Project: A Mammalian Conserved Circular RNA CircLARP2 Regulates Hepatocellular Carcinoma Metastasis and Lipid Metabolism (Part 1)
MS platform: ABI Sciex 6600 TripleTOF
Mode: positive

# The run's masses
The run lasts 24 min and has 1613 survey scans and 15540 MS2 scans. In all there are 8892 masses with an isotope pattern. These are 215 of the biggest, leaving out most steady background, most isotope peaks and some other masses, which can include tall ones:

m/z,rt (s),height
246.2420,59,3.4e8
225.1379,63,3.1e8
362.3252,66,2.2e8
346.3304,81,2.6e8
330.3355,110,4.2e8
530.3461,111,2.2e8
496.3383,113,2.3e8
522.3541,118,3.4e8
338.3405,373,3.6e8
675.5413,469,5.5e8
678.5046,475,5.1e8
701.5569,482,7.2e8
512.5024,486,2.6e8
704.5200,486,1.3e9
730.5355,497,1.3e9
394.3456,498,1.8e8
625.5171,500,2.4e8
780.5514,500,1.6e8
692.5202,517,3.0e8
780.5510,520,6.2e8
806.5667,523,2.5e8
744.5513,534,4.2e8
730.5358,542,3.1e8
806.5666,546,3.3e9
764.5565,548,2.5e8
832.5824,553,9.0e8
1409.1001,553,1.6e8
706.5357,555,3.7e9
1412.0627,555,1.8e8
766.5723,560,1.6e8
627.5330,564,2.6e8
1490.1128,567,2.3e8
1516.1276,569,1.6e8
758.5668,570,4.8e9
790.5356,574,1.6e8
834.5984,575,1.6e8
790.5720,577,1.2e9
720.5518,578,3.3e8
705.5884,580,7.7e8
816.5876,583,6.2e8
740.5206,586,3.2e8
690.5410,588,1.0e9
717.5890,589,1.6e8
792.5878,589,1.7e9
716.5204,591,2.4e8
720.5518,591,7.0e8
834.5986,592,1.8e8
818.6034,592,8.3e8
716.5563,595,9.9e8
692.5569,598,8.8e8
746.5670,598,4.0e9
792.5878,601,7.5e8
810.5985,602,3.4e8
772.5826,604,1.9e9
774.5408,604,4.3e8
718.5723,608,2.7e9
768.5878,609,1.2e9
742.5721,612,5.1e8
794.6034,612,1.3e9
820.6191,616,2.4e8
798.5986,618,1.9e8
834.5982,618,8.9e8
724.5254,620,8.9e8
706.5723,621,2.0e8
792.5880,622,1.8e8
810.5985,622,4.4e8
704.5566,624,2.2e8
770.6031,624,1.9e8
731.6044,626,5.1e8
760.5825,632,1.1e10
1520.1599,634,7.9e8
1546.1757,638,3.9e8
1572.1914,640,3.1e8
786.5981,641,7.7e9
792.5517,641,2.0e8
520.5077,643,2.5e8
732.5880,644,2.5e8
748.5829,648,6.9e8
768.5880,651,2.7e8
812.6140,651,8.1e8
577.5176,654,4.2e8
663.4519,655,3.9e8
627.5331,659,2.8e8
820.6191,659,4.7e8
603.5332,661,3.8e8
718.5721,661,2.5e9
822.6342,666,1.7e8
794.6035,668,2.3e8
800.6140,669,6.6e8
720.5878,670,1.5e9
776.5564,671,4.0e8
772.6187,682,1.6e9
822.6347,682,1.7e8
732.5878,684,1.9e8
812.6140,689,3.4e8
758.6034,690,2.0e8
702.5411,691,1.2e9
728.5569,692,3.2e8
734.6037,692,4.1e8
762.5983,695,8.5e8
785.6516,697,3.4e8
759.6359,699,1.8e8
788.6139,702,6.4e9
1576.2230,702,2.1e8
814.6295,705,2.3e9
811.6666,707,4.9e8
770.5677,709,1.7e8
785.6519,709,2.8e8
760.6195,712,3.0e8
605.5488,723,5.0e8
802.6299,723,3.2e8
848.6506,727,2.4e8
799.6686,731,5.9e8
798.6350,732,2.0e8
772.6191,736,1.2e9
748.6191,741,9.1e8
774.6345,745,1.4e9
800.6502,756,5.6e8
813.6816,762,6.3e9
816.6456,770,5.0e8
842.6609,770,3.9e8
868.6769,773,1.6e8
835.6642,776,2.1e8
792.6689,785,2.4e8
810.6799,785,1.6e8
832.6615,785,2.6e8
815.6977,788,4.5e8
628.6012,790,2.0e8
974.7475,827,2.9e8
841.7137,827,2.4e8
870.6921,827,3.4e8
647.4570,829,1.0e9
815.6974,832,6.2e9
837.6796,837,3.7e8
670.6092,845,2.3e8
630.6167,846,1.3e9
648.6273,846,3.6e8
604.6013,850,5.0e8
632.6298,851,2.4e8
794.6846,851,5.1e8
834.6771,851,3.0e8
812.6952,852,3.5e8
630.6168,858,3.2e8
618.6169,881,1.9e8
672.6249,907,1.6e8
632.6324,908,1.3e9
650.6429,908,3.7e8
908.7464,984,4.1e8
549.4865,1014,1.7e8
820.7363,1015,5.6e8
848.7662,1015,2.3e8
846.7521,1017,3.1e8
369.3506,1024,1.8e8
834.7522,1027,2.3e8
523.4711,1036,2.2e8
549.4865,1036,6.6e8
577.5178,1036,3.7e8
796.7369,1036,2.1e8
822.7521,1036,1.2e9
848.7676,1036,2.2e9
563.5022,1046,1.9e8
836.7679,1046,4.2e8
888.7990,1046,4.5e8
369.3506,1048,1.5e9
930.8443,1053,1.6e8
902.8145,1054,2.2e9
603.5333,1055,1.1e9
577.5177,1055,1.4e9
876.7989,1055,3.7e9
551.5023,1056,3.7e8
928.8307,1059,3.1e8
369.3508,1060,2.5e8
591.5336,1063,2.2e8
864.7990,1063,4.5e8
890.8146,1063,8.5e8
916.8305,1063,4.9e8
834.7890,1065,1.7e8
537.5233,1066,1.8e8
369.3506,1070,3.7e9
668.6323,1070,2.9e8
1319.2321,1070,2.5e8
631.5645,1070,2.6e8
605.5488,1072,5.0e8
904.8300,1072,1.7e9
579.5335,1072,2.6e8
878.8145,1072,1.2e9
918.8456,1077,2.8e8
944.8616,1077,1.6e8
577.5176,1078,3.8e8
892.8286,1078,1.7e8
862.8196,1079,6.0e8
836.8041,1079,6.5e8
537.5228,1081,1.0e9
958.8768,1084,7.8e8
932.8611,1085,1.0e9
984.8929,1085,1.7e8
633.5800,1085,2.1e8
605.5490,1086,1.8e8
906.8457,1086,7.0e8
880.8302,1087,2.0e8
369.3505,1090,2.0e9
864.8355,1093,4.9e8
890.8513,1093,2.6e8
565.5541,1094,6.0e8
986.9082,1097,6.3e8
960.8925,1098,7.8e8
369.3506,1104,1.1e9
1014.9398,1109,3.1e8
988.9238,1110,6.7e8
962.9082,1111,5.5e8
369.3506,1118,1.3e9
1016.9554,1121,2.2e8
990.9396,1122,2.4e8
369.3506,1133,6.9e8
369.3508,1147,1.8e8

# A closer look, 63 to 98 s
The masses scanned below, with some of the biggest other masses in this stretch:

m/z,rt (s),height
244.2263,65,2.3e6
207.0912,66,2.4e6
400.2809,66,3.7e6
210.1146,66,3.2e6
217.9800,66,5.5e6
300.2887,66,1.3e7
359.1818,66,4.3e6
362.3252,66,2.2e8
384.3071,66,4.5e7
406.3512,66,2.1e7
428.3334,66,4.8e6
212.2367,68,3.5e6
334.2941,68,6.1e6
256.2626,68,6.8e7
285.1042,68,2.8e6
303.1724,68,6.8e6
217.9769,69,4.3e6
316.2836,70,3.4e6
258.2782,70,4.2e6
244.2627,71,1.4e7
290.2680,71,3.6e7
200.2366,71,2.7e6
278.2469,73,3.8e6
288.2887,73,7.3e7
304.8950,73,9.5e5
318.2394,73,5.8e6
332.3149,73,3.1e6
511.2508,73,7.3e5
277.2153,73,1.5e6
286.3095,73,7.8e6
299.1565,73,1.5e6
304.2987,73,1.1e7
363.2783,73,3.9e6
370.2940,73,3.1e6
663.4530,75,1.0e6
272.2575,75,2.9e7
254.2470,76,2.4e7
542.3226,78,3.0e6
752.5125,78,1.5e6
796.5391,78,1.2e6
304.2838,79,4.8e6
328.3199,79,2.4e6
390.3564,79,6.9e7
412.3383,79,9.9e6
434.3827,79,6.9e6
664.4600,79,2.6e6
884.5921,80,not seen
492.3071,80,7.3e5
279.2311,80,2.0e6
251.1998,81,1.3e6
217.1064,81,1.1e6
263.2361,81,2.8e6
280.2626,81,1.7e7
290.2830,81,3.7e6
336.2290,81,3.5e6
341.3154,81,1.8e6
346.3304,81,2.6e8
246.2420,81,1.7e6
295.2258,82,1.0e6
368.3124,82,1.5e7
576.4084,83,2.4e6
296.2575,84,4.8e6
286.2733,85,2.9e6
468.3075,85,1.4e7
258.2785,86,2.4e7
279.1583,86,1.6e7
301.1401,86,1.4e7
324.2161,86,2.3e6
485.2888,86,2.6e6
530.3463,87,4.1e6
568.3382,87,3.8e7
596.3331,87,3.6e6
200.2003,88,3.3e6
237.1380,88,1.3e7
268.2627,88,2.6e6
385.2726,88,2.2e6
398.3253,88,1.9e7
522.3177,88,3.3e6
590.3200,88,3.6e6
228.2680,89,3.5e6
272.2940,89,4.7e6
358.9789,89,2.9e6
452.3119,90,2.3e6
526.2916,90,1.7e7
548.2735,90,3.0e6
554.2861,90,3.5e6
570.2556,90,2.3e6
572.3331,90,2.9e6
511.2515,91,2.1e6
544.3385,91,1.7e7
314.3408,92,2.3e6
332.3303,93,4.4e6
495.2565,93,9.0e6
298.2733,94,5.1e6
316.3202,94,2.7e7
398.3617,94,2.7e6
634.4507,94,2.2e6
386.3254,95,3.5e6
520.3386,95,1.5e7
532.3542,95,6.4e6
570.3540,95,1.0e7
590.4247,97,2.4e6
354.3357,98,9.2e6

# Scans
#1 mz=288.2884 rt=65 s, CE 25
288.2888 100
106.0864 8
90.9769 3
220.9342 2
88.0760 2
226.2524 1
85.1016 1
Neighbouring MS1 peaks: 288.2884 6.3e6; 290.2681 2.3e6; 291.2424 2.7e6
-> Ion formula C17H38NO2+; adduct and structure open. Confidence 1.00.
Assigned peaks:
  85.1016 C6H13+
  226.2524 C15H32N+ loss of C2H6O2
  288.2888 C17H38NO2+ (precursor)

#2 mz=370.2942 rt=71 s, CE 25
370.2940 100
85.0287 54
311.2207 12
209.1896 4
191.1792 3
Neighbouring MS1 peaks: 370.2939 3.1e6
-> Lipid: CAR 14:1 (C21H39NO4, [M+H]+). Double-bond position and branching are not determined.
Assigned peaks:
  85.0287 C4H5O2+
  191.1792 C14H23+ loss of C7H17NO4
  209.1896 C14H25O+ loss of C7H15NO3
  370.2940 C21H40NO4+ (precursor)

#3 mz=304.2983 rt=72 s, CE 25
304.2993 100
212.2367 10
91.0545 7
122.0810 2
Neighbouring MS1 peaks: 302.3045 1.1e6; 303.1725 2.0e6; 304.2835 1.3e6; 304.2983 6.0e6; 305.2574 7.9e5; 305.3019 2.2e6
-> [M]+ of C21H38N; a weak lead is Benzododecinium, CCCCCCCCCCCC[N+](C)(C)Cc1ccccc1 or something close to it. Confidence 0.66. Class: Benzene and substituted derivatives.
Assigned peaks:
  91.0545 C7H7+
  212.2367 C14H30N+ loss of C7H8
  304.2993 C21H38N+ (precursor)

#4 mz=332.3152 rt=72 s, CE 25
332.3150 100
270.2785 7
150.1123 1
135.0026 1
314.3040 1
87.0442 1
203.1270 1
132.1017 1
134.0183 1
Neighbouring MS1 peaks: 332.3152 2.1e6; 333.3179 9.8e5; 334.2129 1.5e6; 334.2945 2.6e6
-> C19H42NO3+; most likely C19H41NO3 as [M+H]+. No structure assigned. Confidence 0.81.
Candidates for C19H41NO3 [M+H]+, with the chance of each:
  0.20 CCCCCCCCCCCCCN(CCO)CCOCCO (in silico)
  0.80 other
Assigned peaks:
  87.0442 C4H7O2+
  132.1017 C6H14NO2+
  150.1123 C6H16NO3+ loss of C13H26
  270.2785 C17H36NO+ loss of C2H6O2
  332.3150 C19H42NO3+ (precursor)

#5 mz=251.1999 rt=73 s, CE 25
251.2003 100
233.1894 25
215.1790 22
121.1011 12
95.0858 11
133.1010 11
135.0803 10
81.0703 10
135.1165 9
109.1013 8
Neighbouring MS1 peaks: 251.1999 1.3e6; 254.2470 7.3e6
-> Ion formula C16H27O2+; adduct and structure open. Confidence 1.00.
Assigned peaks:
  81.0703 C6H9+ loss of C10H18O2
  95.0858 C7H11+ loss of C9H16O2
  109.1013 C8H13+ loss of C8H14O2
  121.1011 C9H13+ loss of C7H14O2
  133.1010 C10H13+ loss of C6H14O2
  135.0803 C9H11O+ loss of C7H16O
  135.1165 C10H15+ loss of C6H12O2
  215.1790 C16H23+ loss of 2 H2O
  233.1894 C16H25O+ loss of H2O
  251.2003 C16H27O2+ (precursor)

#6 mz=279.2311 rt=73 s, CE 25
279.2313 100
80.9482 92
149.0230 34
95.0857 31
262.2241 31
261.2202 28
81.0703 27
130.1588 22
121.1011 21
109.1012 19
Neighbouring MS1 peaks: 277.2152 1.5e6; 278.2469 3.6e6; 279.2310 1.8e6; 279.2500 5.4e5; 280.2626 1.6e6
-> Ion formula C18H31O2+; adduct and structure open.

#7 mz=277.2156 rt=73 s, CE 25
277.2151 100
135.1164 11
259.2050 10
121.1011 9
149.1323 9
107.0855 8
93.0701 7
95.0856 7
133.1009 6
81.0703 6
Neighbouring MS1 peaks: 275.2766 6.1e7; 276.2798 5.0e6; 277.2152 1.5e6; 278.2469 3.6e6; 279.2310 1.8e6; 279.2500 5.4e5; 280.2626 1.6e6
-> Ion formula C18H29O2+; adduct and structure open. Confidence 1.00. Class: Fatty Acyls.
Assigned peaks:
  81.0703 C6H9+ loss of C12H20O2
  93.0701 C7H9+ loss of C11H20O2
  95.0856 C7H11+ loss of C11H18O2
  107.0855 C8H11+ loss of C10H18O2
  121.1011 C9H13+ loss of C9H16O2
  133.1009 C10H13+ loss of C8H16O2
  135.1164 C10H15+ loss of C8H14O2
  149.1323 C11H17+ loss of C7H12O2
  259.2050 C18H27O+ loss of H2O
  277.2151 C18H29O2+ (precursor)

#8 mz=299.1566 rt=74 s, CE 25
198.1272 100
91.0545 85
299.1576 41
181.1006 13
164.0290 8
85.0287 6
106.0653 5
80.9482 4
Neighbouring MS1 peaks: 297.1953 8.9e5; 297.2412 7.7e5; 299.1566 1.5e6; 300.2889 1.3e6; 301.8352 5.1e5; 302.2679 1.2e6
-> Ion formula C18H23N2S+; adduct and structure open. Confidence 0.98. Class: Benzene and substituted derivatives.
Assigned peaks:
  91.0545 C7H7+
  106.0653 C7H8N+ loss of C11H15NS
  181.1006 C14H13+ loss of C4H10N2S
  198.1272 C14H16N+ loss of C4H7NS
  299.1576 C18H23N2S+ (precursor)

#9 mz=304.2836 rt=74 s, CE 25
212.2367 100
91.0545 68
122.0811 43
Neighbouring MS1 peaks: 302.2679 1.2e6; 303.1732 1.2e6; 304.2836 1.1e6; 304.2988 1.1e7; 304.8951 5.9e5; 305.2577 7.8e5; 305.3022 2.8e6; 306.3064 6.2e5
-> C17H38NO3+; most likely C17H37NO3 as [M+H]+. No structure assigned. Confidence 0.81. The spectrum may be mixed.
Candidates, with the chance of each:
  0.14 CCCCCCCCCCCCCNCC(O)C(O)CO as [M+H]+ (in silico)
  0.04 2,3-dihydroxypropoxy-dodecyl-dimethylazanium, CCCCCCCCCCCC[N+](C)(C)OCC(O)CO as [M]+
  0.82 other
Assigned peaks:
  91.0545 C7H7+
  122.0811 C4H12NO3+ loss of C13H26
  212.2367 C14H30N+ loss of C3H8O3

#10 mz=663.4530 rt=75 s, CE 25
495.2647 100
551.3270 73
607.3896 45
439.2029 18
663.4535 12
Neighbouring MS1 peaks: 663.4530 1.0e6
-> Putatively Tris(2,4-di-tert-butylphenyl)phosphate (C42H63O4P, [M+H]+): c1c(C(C)(C)C)ccc(OP(=O)(Oc2ccc(C(C)(C)C)cc2C(C)(C)C)Oc2ccc(C(C)(C)C)cc2C(C)(C)C)c1C(C)(C)C No standard was run, so an isomer is possible.
Assigned peaks:
  439.2029 C26H32O4P+
  495.2647 C30H40O4P+ loss of C12H24
  551.3270 C34H48O4P+ loss of C8H16
  607.3896 C38H56O4P+ loss of C4H8
  663.4535 C42H64O4P+ (precursor)

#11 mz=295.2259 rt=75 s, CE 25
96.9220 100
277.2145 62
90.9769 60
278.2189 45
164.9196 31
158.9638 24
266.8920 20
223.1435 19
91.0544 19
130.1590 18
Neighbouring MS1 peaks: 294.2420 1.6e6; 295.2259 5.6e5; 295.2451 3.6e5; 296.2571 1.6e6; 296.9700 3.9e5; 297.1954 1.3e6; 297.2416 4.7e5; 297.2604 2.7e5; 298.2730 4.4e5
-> Tentative composition C18H31O3+. Some main peaks are unassigned, so the spectrum may be mixed.

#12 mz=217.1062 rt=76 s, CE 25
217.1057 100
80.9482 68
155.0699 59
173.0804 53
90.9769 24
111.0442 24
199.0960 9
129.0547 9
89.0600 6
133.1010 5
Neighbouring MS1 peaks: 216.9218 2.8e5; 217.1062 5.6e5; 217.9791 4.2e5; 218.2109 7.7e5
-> C10H17O5+; most likely C10H16O5 as [M+H]+. No structure assigned. Confidence 0.78.
Candidates, with the chance of each:
  0.29 Lactone G (AA-DEG), O=C1CCCCC(=O)OCCOCCO1 as [M+H]+
  0.05 bis(2-hydroxyethyl) hexanedioate, O=C(CCCCC(=O)OCCO)OCCO as [M+H-H2O]+
  0.66 other
Assigned peaks:
  89.0600 C4H9O2+ loss of C6H8O3
  111.0442 C6H7O2+ loss of C4H10O3
  129.0547 C6H9O3+ loss of C4H8O2
  155.0699 C8H11O3+ loss of C2H6O2
  173.0804 C8H13O4+ loss of C2H4O
  199.0960 C10H15O4+ loss of H2O
  217.1057 C10H17O5+ (precursor)

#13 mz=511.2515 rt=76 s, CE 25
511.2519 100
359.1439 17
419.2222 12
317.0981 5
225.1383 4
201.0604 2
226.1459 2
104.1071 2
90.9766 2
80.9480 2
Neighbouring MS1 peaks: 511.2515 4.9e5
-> Fragments with one fitting formula: 104.1071 C5H14NO+.

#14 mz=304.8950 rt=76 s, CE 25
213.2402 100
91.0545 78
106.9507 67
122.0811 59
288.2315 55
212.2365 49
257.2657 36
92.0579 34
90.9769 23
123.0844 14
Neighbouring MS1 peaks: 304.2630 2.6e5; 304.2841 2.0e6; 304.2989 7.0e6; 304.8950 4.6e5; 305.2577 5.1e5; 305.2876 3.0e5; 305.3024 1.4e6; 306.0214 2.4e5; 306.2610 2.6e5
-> Fragments with one fitting formula: 91.0545 C7H7+. The spectrum may be mixed.

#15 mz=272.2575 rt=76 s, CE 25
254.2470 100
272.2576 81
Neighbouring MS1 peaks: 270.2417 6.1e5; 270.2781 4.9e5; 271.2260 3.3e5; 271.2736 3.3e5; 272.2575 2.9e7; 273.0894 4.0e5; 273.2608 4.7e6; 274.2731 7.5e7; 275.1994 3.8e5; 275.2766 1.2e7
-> C16H34NO2+; most likely C16H33NO2 as [M+H]+. No structure assigned. Confidence 0.98.
Assigned peaks:
  254.2470 C16H32NO+ loss of H2O
  272.2576 C16H34NO2+ (precursor)

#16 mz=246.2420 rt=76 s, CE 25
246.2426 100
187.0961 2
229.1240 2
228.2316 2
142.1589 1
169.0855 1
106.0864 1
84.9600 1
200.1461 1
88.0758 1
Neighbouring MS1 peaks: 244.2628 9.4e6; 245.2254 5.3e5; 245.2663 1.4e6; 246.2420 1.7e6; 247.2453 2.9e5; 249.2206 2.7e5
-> Tentative composition C14H32NO2+.

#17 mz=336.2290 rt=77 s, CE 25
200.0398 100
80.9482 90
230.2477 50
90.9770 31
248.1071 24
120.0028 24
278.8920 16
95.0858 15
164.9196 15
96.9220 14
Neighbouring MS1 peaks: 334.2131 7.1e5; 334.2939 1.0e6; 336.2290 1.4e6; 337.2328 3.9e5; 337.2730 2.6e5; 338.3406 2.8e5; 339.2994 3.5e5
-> Ion formula C18H35KNO2+; adduct and structure open. Another ion of the same compound would help confirm this.

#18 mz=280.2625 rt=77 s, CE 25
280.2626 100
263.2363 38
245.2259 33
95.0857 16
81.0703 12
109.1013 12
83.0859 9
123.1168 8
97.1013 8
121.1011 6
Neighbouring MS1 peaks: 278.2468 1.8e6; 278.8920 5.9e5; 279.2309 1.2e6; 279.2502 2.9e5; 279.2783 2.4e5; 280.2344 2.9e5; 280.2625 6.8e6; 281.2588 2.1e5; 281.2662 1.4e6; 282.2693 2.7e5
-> Ion formula C18H34NO+; adduct and structure open. Confidence 0.95.
Assigned peaks:
  81.0703 C6H9+ loss of C12H25NO
  83.0859 C6H11+ loss of C12H23NO
  95.0857 C7H11+ loss of C11H23NO
  97.1013 C7H13+ loss of C11H21NO
  109.1013 C8H13+ loss of C10H21NO
  121.1011 C9H13+ loss of C9H21NO
  123.1168 C9H15+ loss of C9H19NO
  245.2259 C18H29+ loss of H2O + NH3
  263.2363 C18H31O+ loss of NH3
  280.2626 C18H34NO+ (precursor)

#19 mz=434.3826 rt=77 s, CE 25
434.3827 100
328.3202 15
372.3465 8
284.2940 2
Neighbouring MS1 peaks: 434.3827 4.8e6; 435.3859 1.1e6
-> C24H52NO5+; most likely C24H51NO5 as [M+H]+. No structure assigned. Confidence 0.95. Class: Organonitrogen compounds.
Candidates for C24H51NO5 [M+H]+, with the chance of each:
  0.21 CCCCCCCCCCCCCCN(CCOCCO)CCOCCOCCO (in silico)
  0.79 other
Assigned peaks:
  284.2940 C18H38NO+ loss of C6H14O4
  328.3202 C20H42NO2+ loss of C4H10O3
  372.3465 C22H46NO3+ loss of C2H6O2
  434.3827 C24H52NO5+ (precursor)

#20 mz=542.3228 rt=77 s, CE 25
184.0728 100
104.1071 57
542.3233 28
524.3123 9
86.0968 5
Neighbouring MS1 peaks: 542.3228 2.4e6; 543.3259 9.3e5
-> Fragments are those of a lysophosphatidylcholine. Mass fits LPC 20:5, C28H48NO7P, as [M+H]+.
Assigned peaks:
  86.0968 C5H12N+
  104.1071 C5H14NO+
  184.0728 C5H15NO4P+
  524.3123 C28H47NO6P+ loss of H2O
  542.3233 C28H49NO7P+ (precursor)

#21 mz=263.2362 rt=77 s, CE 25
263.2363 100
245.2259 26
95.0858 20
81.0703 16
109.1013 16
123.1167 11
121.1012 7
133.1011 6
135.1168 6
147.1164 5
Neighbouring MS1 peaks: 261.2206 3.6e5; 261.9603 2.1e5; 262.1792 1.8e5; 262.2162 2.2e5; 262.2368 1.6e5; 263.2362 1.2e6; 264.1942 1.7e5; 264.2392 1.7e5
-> Comes out with scan 18, which has this ion among its fragments, so it may be a piece broken off in the ion source. Going by this scan only: Ion formula C18H31O+; adduct and structure open. Confidence 1.00. Class: Fatty Acyls.
Assigned peaks:
  81.0703 C6H9+ loss of C12H22O
  95.0858 C7H11+ loss of C11H20O
  109.1013 C8H13+ loss of C10H18O
  121.1012 C9H13+ loss of C9H18O
  123.1167 C9H15+ loss of C9H16O
  133.1011 C10H13+ loss of C8H18O
  135.1168 C10H15+ loss of C8H16O
  147.1164 C11H15+ loss of C7H16O
  245.2259 C18H29+ loss of H2O
  263.2363 C18H31O+ (precursor)

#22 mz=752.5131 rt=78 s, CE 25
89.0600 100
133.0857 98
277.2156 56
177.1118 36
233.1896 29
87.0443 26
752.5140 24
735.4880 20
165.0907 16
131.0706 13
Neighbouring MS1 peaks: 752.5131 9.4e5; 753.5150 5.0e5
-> C38H74NO13+; most likely C38H70O13 as [M+NH4]+. No structure assigned. Confidence 0.97.
Candidates for C38H70O13 [M+NH4]+, with the chance of each:
  0.48 CC(C)(C)CC(C)(C)c1ccc(OCCOCCOCCOCCOCCOCCOCCOCCOCCOCCOCCOCCO)cc1
  0.12 CCCCCCCCc1ccc(OCCOCCOCCOCCOCCOCCOCCOCCOCCOCCOCCOCCO)cc1
  0.40 other
Assigned peaks:
  87.0443 C4H7O2+
  89.0600 C4H9O2+
  131.0706 C6H11O3+
  133.0857 C6H13O3+
  165.0907 C10H13O2+
  177.1118 C8H17O4+
  233.1896 C16H25O+
  277.2156 C18H29O2+
  735.4880 C38H71O13+ loss of NH3
  752.5140 C38H74NO13+ (precursor)

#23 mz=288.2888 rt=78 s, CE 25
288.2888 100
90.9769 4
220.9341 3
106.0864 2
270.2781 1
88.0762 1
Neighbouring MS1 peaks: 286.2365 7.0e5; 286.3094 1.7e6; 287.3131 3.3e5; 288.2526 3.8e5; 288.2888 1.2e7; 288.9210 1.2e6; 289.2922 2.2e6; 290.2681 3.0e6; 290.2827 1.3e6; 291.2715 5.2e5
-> Tentative composition C17H38NO2+.

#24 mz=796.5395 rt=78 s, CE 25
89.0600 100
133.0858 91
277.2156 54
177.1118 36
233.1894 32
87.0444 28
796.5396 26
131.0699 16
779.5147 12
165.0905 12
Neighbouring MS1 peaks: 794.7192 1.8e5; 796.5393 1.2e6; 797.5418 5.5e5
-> C40H78NO14+; most likely C40H74O14 as [M+NH4]+. No structure assigned. Confidence 0.96. Class: Benzene and substituted derivatives.
Candidates for C40H74O14 [M+NH4]+, with the chance of each:
  0.48 Triton X-100.13, CC(C)(C)CC(C)(C)c1ccc(OCCOCCOCCOCCOCCOCCOCCOCCOCCOCCOCCOCCOCCO)cc1
  0.15 CCCCCCCCc1ccc(OCCOCCOCCOCCOCCOCCOCCOCCOCCOCCOCCOCCOCCO)cc1
  0.37 other
Assigned peaks:
  87.0444 C4H7O2+
  89.0600 C4H9O2+
  131.0699 C6H11O3+
  133.0858 C6H13O3+
  165.0905 C10H13O2+
  177.1118 C8H17O4+
  233.1894 C16H25O+
  277.2156 C18H29O2+
  779.5147 C40H75O14+ loss of NH3
  796.5396 C40H78NO14+ (precursor)

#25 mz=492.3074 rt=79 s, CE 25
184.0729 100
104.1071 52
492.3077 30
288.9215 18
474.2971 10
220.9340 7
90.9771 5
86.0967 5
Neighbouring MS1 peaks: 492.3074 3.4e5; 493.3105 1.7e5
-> Lipid: LPC 16:2 (C24H46NO7P, [M+H]+). The chain is known only by its carbons and double bonds.
Assigned peaks:
  86.0967 C5H12N+
  104.1071 C5H14NO+
  184.0729 C5H15NO4P+
  474.2971 C24H45NO6P+ loss of H2O
  492.3077 C24H47NO7P+ (precursor)

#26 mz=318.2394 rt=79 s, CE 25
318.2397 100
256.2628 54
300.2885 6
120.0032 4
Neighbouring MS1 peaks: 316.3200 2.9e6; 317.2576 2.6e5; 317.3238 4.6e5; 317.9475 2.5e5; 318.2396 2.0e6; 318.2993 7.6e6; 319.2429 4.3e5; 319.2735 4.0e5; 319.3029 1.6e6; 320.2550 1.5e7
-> Ion formula C18H33NNaO2+; adduct and structure open. Another ion of the same compound would help confirm this. The spectrum may be mixed.

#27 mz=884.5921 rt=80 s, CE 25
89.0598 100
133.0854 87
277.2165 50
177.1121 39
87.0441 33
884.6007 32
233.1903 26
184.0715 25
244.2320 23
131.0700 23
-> Ion formula C44H86NO16+; adduct and structure open. Confidence 0.94. Class: Benzene and substituted derivatives.
Assigned peaks:
  87.0441 C4H7O2+
  89.0598 C4H9O2+
  131.0700 C6H11O3+
  133.0854 C6H13O3+
  177.1121 C8H17O4+
  233.1903 C16H25O+
  277.2165 C18H29O2+
  884.6007 C44H86NO16+ (precursor)

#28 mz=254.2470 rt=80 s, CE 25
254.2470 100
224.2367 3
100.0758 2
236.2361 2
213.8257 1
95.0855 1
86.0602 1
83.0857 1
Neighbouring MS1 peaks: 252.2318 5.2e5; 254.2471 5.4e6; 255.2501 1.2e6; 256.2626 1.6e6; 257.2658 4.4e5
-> Elutes with scan 15, whose fragments include this mass, so it may be a piece formed before the scan. Without that clue: Ion formula C16H32NO+; adduct and structure open. May be an in-source fragment. Confidence 0.98.
Assigned peaks:
  83.0857 C6H11+ loss of C10H21NO
  86.0602 C4H8NO+ loss of C12H24
  95.0855 C7H11+ loss of C9H21NO
  100.0758 C5H10NO+ loss of C11H22
  224.2367 C15H30N+ loss of CH2O
  254.2470 C16H32NO+ (precursor)

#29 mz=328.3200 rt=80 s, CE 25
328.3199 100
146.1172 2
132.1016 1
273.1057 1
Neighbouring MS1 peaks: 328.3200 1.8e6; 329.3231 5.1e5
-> Appears at about the same time as scan 19, which has this ion among its fragments, so it may be a piece formed before the scan. Going by this scan only: Ion formula C20H42NO2+; adduct and structure open. Confidence 0.96.
Assigned peaks:
  132.1016 C6H14NO2+ loss of C14H28
  146.1172 C7H16NO2+ loss of C13H26
  328.3199 C20H42NO2+ (precursor)

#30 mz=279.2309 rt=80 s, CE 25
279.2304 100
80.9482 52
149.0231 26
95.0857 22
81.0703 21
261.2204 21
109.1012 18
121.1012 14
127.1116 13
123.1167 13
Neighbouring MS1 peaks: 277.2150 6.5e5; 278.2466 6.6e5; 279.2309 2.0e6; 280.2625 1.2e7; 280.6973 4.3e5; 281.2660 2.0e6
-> Ion formula C18H31O2+; adduct and structure open. Confidence 1.00. Class: Fatty Acyls.
Assigned peaks:
  81.0703 C6H9+ loss of C12H22O2
  95.0857 C7H11+ loss of C11H20O2
  109.1012 C8H13+ loss of C10H18O2
  121.1012 C9H13+ loss of C9H18O2
  123.1167 C9H15+ loss of C9H16O2
  127.1116 C8H15O+ loss of C10H16O
  261.2204 C18H29O+ loss of H2O
  279.2304 C18H31O2+ (precursor)

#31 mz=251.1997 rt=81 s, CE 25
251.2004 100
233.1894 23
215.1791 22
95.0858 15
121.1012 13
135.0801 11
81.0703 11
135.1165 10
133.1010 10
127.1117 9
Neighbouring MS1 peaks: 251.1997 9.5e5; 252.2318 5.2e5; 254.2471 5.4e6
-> Ion formula C16H27O2+; adduct and structure open. Confidence 1.00.
Assigned peaks:
  81.0703 C6H9+ loss of C10H18O2
  95.0858 C7H11+ loss of C9H16O2
  121.1012 C9H13+ loss of C7H14O2
  127.1117 C8H15O+ loss of C8H12O
  133.1010 C10H13+ loss of C6H14O2
  135.0801 C9H11O+ loss of C7H16O
  135.1165 C10H15+ loss of C6H12O2
  215.1791 C16H23+ loss of 2 H2O
  233.1894 C16H25O+ loss of H2O
  251.2004 C16H27O2+ (precursor)

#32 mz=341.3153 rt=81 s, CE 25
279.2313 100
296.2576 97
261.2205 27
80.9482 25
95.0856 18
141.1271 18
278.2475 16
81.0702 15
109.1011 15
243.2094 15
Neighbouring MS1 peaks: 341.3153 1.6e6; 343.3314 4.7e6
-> Tentative composition C20H41N2O2+. Another ion of the same compound would help confirm this.

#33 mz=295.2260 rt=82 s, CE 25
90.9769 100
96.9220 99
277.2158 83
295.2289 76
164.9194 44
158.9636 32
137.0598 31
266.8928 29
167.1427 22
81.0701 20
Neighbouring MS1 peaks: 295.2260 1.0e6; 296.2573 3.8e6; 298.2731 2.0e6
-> Precursor loses H2O to 277.2158. Fragments with one fitting formula: 167.1427 C11H19O+, 137.0598 C8H9O2+, 81.0701 C6H9+.

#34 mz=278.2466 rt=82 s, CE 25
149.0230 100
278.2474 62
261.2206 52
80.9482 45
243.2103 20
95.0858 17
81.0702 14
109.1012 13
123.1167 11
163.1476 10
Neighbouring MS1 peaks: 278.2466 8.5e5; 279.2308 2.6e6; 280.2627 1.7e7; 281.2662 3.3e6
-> Tentative composition C18H32NO+.

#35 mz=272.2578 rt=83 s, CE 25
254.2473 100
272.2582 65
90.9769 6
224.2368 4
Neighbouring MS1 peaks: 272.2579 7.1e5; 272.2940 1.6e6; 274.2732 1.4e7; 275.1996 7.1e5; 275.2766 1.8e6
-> Ion formula C16H34NO2+; adduct and structure open. Confidence 0.99.
Candidates for C16H33NO2 [M+H]+, with the chance of each:
  0.15 3-dehydrohexadecasphinganine, CCCCCCCCCCCCCC(=O)C(N)CO
  0.03 2-amino-2-hydroxyhexadecan-3-one, CCCCCCCCCCCCCC(=O)C(C)(N)O
  0.82 other
Assigned peaks:
  224.2368 C15H30N+ loss of CH4O2
  254.2473 C16H32NO+ loss of H2O
  272.2582 C16H34NO2+ (precursor)

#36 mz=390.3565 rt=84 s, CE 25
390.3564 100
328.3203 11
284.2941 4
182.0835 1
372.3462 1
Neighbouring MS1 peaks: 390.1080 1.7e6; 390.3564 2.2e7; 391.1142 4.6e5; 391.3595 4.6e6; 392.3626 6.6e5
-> Tentative composition C22H48NO4+. Confidence 0.60.
Candidates for C22H47NO4 [M+H]+, with the chance of each:
  0.26 CCCCCCCCCCCCCCN(CCOCCO)CCOCCO
  0.74 other
Assigned peaks:
  284.2941 C18H38NO+ loss of C4H10O3
  328.3203 C20H42NO2+ loss of C2H6O2
  372.3462 C22H46NO3+ loss of H2O
  390.3564 C22H48NO4+ (precursor)

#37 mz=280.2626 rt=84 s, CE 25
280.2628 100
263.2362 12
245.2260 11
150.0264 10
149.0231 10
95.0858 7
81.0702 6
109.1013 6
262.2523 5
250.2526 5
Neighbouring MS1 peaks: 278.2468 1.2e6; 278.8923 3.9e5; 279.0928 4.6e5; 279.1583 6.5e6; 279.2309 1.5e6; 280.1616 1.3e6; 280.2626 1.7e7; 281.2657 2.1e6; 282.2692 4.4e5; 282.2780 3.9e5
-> Ion formula C18H34NO+; adduct and structure open. Confidence 0.97. Class: Fatty Acyls.
Assigned peaks:
  81.0702 C6H9+ loss of C12H25NO
  95.0858 C7H11+ loss of C11H23NO
  109.1013 C8H13+ loss of C10H21NO
  245.2260 C18H29+ loss of H2O + NH3
  250.2526 C17H32N+ loss of CH2O
  262.2523 C18H32N+ loss of H2O
  263.2362 C18H31O+ loss of NH3
  280.2628 C18H34NO+ (precursor)

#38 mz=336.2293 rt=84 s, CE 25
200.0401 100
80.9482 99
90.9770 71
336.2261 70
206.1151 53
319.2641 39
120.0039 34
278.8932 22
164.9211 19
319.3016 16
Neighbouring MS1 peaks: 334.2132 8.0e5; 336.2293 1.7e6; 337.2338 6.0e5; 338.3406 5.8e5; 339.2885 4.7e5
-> Ion formula C18H35KNO2+; adduct and structure open. Another ion of the same compound would help confirm this. Some main peaks are unassigned, so the spectrum may be mixed.

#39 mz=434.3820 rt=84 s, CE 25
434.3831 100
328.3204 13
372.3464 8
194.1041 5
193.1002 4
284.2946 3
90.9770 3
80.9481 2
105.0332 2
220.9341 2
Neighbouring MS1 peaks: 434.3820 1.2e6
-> C24H52NO5+; most likely C24H51NO5 as [M+H]+. No structure assigned. A better scan would help confirm this. Confidence 0.87.
Candidates for C24H51NO5 [M+H]+, with the chance of each:
  0.17 CCCCCCCCCCCCCCN(CCOCCO)CCOCCOCCO (in silico)
  0.83 other
Assigned peaks:
  105.0332 C7H5O+
  284.2946 C18H38NO+ loss of C6H14O4
  328.3204 C20H42NO2+ loss of C4H10O3
  372.3464 C22H46NO3+ loss of C2H6O2
  434.3831 C24H52NO5+ (precursor)

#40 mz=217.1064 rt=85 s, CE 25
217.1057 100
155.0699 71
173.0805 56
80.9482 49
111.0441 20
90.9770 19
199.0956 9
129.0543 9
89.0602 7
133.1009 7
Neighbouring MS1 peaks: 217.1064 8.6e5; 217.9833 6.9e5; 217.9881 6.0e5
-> C10H17O5+; most likely C10H16O5 as [M+H]+. No structure assigned. Confidence 0.78.
Candidates, with the chance of each:
  0.29 Lactone G (AA-DEG), O=C1CCCCC(=O)OCCOCCO1 as [M+H]+
  0.05 bis(2-hydroxyethyl) hexanedioate, O=C(CCCCC(=O)OCCO)OCCO as [M+H-H2O]+
  0.66 other
Assigned peaks:
  89.0602 C4H9O2+ loss of C6H8O3
  111.0441 C6H7O2+ loss of C4H10O3
  129.0543 C6H9O3+ loss of C4H8O2
  155.0699 C8H11O3+ loss of C2H6O2
  173.0805 C8H13O4+ loss of C2H4O
  199.0956 C10H15O4+ loss of H2O
  217.1057 C10H17O5+ (precursor)

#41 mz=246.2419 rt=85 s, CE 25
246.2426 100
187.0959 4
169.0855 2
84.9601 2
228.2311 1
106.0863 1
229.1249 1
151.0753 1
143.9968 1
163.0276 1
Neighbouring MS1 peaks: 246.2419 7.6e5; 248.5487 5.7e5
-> Tentative composition C14H32NO2+.

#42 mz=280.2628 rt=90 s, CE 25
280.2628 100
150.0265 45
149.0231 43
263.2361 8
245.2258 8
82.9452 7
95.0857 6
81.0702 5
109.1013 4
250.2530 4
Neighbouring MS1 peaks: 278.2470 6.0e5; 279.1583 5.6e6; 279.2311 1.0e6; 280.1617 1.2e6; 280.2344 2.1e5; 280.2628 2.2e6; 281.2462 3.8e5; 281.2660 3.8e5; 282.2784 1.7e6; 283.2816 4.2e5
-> Ion formula C18H34NO+; adduct and structure open. A better scan would help confirm this.

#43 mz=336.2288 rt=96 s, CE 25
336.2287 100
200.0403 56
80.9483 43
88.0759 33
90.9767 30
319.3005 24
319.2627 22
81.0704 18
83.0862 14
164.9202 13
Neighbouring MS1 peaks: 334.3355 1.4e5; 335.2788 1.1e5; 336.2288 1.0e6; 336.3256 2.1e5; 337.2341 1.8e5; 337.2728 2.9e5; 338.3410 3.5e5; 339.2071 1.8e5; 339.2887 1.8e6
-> Tentative composition C18H35KNO2+. Another ion of the same compound would help confirm this.

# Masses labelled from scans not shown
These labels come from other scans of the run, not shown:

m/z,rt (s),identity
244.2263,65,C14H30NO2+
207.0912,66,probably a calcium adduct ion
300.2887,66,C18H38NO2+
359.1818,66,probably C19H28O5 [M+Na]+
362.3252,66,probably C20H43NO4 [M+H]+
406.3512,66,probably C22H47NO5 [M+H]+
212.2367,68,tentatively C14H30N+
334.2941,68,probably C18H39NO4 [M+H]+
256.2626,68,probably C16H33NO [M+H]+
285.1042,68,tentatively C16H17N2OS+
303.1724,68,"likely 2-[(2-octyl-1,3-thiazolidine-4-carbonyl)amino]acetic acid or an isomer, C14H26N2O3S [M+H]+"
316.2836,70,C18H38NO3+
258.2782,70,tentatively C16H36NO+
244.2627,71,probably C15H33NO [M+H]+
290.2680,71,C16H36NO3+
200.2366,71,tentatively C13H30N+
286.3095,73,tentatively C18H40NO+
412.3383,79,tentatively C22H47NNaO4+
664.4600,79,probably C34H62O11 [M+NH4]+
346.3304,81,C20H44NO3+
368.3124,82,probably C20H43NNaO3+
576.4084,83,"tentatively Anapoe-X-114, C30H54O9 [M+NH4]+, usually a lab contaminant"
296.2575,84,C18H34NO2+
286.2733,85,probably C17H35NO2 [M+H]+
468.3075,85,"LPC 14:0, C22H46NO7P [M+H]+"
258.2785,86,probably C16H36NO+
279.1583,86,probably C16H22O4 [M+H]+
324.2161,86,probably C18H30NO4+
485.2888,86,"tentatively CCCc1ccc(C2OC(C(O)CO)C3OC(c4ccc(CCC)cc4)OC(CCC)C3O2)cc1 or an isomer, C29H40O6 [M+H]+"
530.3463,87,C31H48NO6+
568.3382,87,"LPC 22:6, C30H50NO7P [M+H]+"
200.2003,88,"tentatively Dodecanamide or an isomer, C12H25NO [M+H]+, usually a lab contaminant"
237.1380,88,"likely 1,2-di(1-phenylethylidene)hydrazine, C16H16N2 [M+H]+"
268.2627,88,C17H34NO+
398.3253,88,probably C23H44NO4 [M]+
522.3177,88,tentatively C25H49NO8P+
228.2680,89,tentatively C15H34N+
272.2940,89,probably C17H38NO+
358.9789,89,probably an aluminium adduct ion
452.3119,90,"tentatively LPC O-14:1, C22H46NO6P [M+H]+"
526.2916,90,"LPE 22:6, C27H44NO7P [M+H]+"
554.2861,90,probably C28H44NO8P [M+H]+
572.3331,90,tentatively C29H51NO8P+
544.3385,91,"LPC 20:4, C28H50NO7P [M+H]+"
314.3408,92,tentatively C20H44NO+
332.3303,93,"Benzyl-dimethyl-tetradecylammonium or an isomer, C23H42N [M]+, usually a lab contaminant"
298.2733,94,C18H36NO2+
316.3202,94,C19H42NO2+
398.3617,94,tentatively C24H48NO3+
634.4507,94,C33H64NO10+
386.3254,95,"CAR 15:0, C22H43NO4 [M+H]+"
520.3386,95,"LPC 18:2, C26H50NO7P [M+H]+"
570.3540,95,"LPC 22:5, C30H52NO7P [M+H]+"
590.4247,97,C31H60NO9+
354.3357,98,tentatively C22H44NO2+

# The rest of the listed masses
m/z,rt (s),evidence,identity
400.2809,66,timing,probably [M+K]+ of the molecule that gives 362.3252 (C20H43NO4)
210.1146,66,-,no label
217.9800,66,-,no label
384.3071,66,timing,probably [M+Na]+ of the molecule that gives 362.3252 (C20H43NO4)
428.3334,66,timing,probably [M+Na]+ of the molecule that gives 406.3512 (C22H47NO5)
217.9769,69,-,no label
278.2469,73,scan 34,tentatively C18H32NO+
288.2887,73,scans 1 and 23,C17H38NO2+
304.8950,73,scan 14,no label
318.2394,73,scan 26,probably C18H33NNaO2+ (the spectrum may be mixed)
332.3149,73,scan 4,probably C19H41NO3 [M+H]+
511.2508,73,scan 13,no label
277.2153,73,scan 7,C18H29O2+
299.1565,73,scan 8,C18H23N2S+
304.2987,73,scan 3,"tentatively Benzododecinium or an isomer, C21H38N [M]+, usually a lab contaminant"
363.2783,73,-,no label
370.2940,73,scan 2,"CAR 14:1, C21H39NO4 [M+H]+"
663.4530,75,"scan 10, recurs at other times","putatively Tris(2,4-di-tert-butylphenyl)phosphate, C42H63O4P [M+H]+, usually a lab contaminant (perhaps background, or a peak's tail)"
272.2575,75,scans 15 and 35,probably C16H33NO2 [M+H]+
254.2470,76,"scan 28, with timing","C16H32NO+, probably an in-source fragment of the molecule that gives 272.2575 (C16H33NO2)"
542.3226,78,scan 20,"LPC 20:5, C28H48NO7P [M+H]+"
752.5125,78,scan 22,probably C38H70O13 [M+NH4]+
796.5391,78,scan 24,probably C40H74O14 [M+NH4]+
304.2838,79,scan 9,probably C17H37NO3 [M+H]+ (the spectrum may be mixed)
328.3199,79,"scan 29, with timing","C20H42NO2+, probably an in-source fragment of the molecule that gives 434.3827 (C24H51NO5)"
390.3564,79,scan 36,tentatively C22H48NO4+
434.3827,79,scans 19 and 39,probably C24H51NO5 [M+H]+
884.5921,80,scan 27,"C44H86NO16+ (not in the survey scan, so doubtful)"
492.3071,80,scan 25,"LPC 16:2, C24H46NO7P [M+H]+"
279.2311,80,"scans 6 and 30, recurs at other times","probably C18H31O2+ (perhaps background, or a peak's tail)"
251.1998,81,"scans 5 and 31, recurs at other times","C16H27O2+ (perhaps background, or a peak's tail)"
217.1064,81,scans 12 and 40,probably C10H16O5 [M+H]+
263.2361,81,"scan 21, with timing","C18H31O+, probably an in-source fragment of the molecule that gives 280.2626 (C18H34NO+)"
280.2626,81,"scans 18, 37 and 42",C18H34NO+
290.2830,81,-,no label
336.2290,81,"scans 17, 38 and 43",probably C18H35KNO2+
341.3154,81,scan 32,tentatively C20H41N2O2+
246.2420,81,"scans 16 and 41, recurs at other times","tentatively C14H32NO2+ (perhaps background, or a peak's tail)"
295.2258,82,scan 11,tentatively C18H31O3+ (the spectrum may be mixed)
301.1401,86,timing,probably [M+Na]+ of the molecule that gives 279.1583 (C16H22O4)
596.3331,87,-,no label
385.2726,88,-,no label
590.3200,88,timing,probably [M+Na]+ of the molecule that gives 568.3382 (LPC 22:6)
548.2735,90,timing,probably [M+Na]+ of the molecule that gives 526.2916 (LPE 22:6)
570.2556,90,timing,probably [M+2Na-H]+ of the molecule that gives 526.2916 (LPE 22:6)
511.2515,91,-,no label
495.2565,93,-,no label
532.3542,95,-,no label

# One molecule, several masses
- At 66 s, 3 masses probably come from one molecule, C20H43NO4: 362.3252 [M+H]+, 384.3071 [M+Na]+ and 400.2809 [M+K]+.
- At 66 s, 2 masses probably come from one molecule, C22H47NO5: 406.3512 [M+H]+ and 428.3334 [M+Na]+.
- At 75 s, 2 masses probably come from one molecule, C16H33NO2: 272.2575 [M+H]+ and 254.2470 fragment.
- At 79 s, 2 masses probably come from one molecule, C24H51NO5: 434.3827 [M+H]+ and 328.3199 fragment.
- At 86 s, 2 masses probably come from one molecule, C16H22O4: 279.1583 [M+H]+ and 301.1401 [M+Na]+.
- At 87 s, 2 masses probably come from one molecule, LPC 22:6 (C30H50NO7P): 568.3382 [M+H]+ and 590.3200 [M+Na]+.
- At 90 s, 3 masses probably come from one molecule, LPE 22:6 (C27H44NO7P): 526.2916 [M+H]+, 548.2735 [M+Na]+ and 570.2556 [M+2Na-H]+.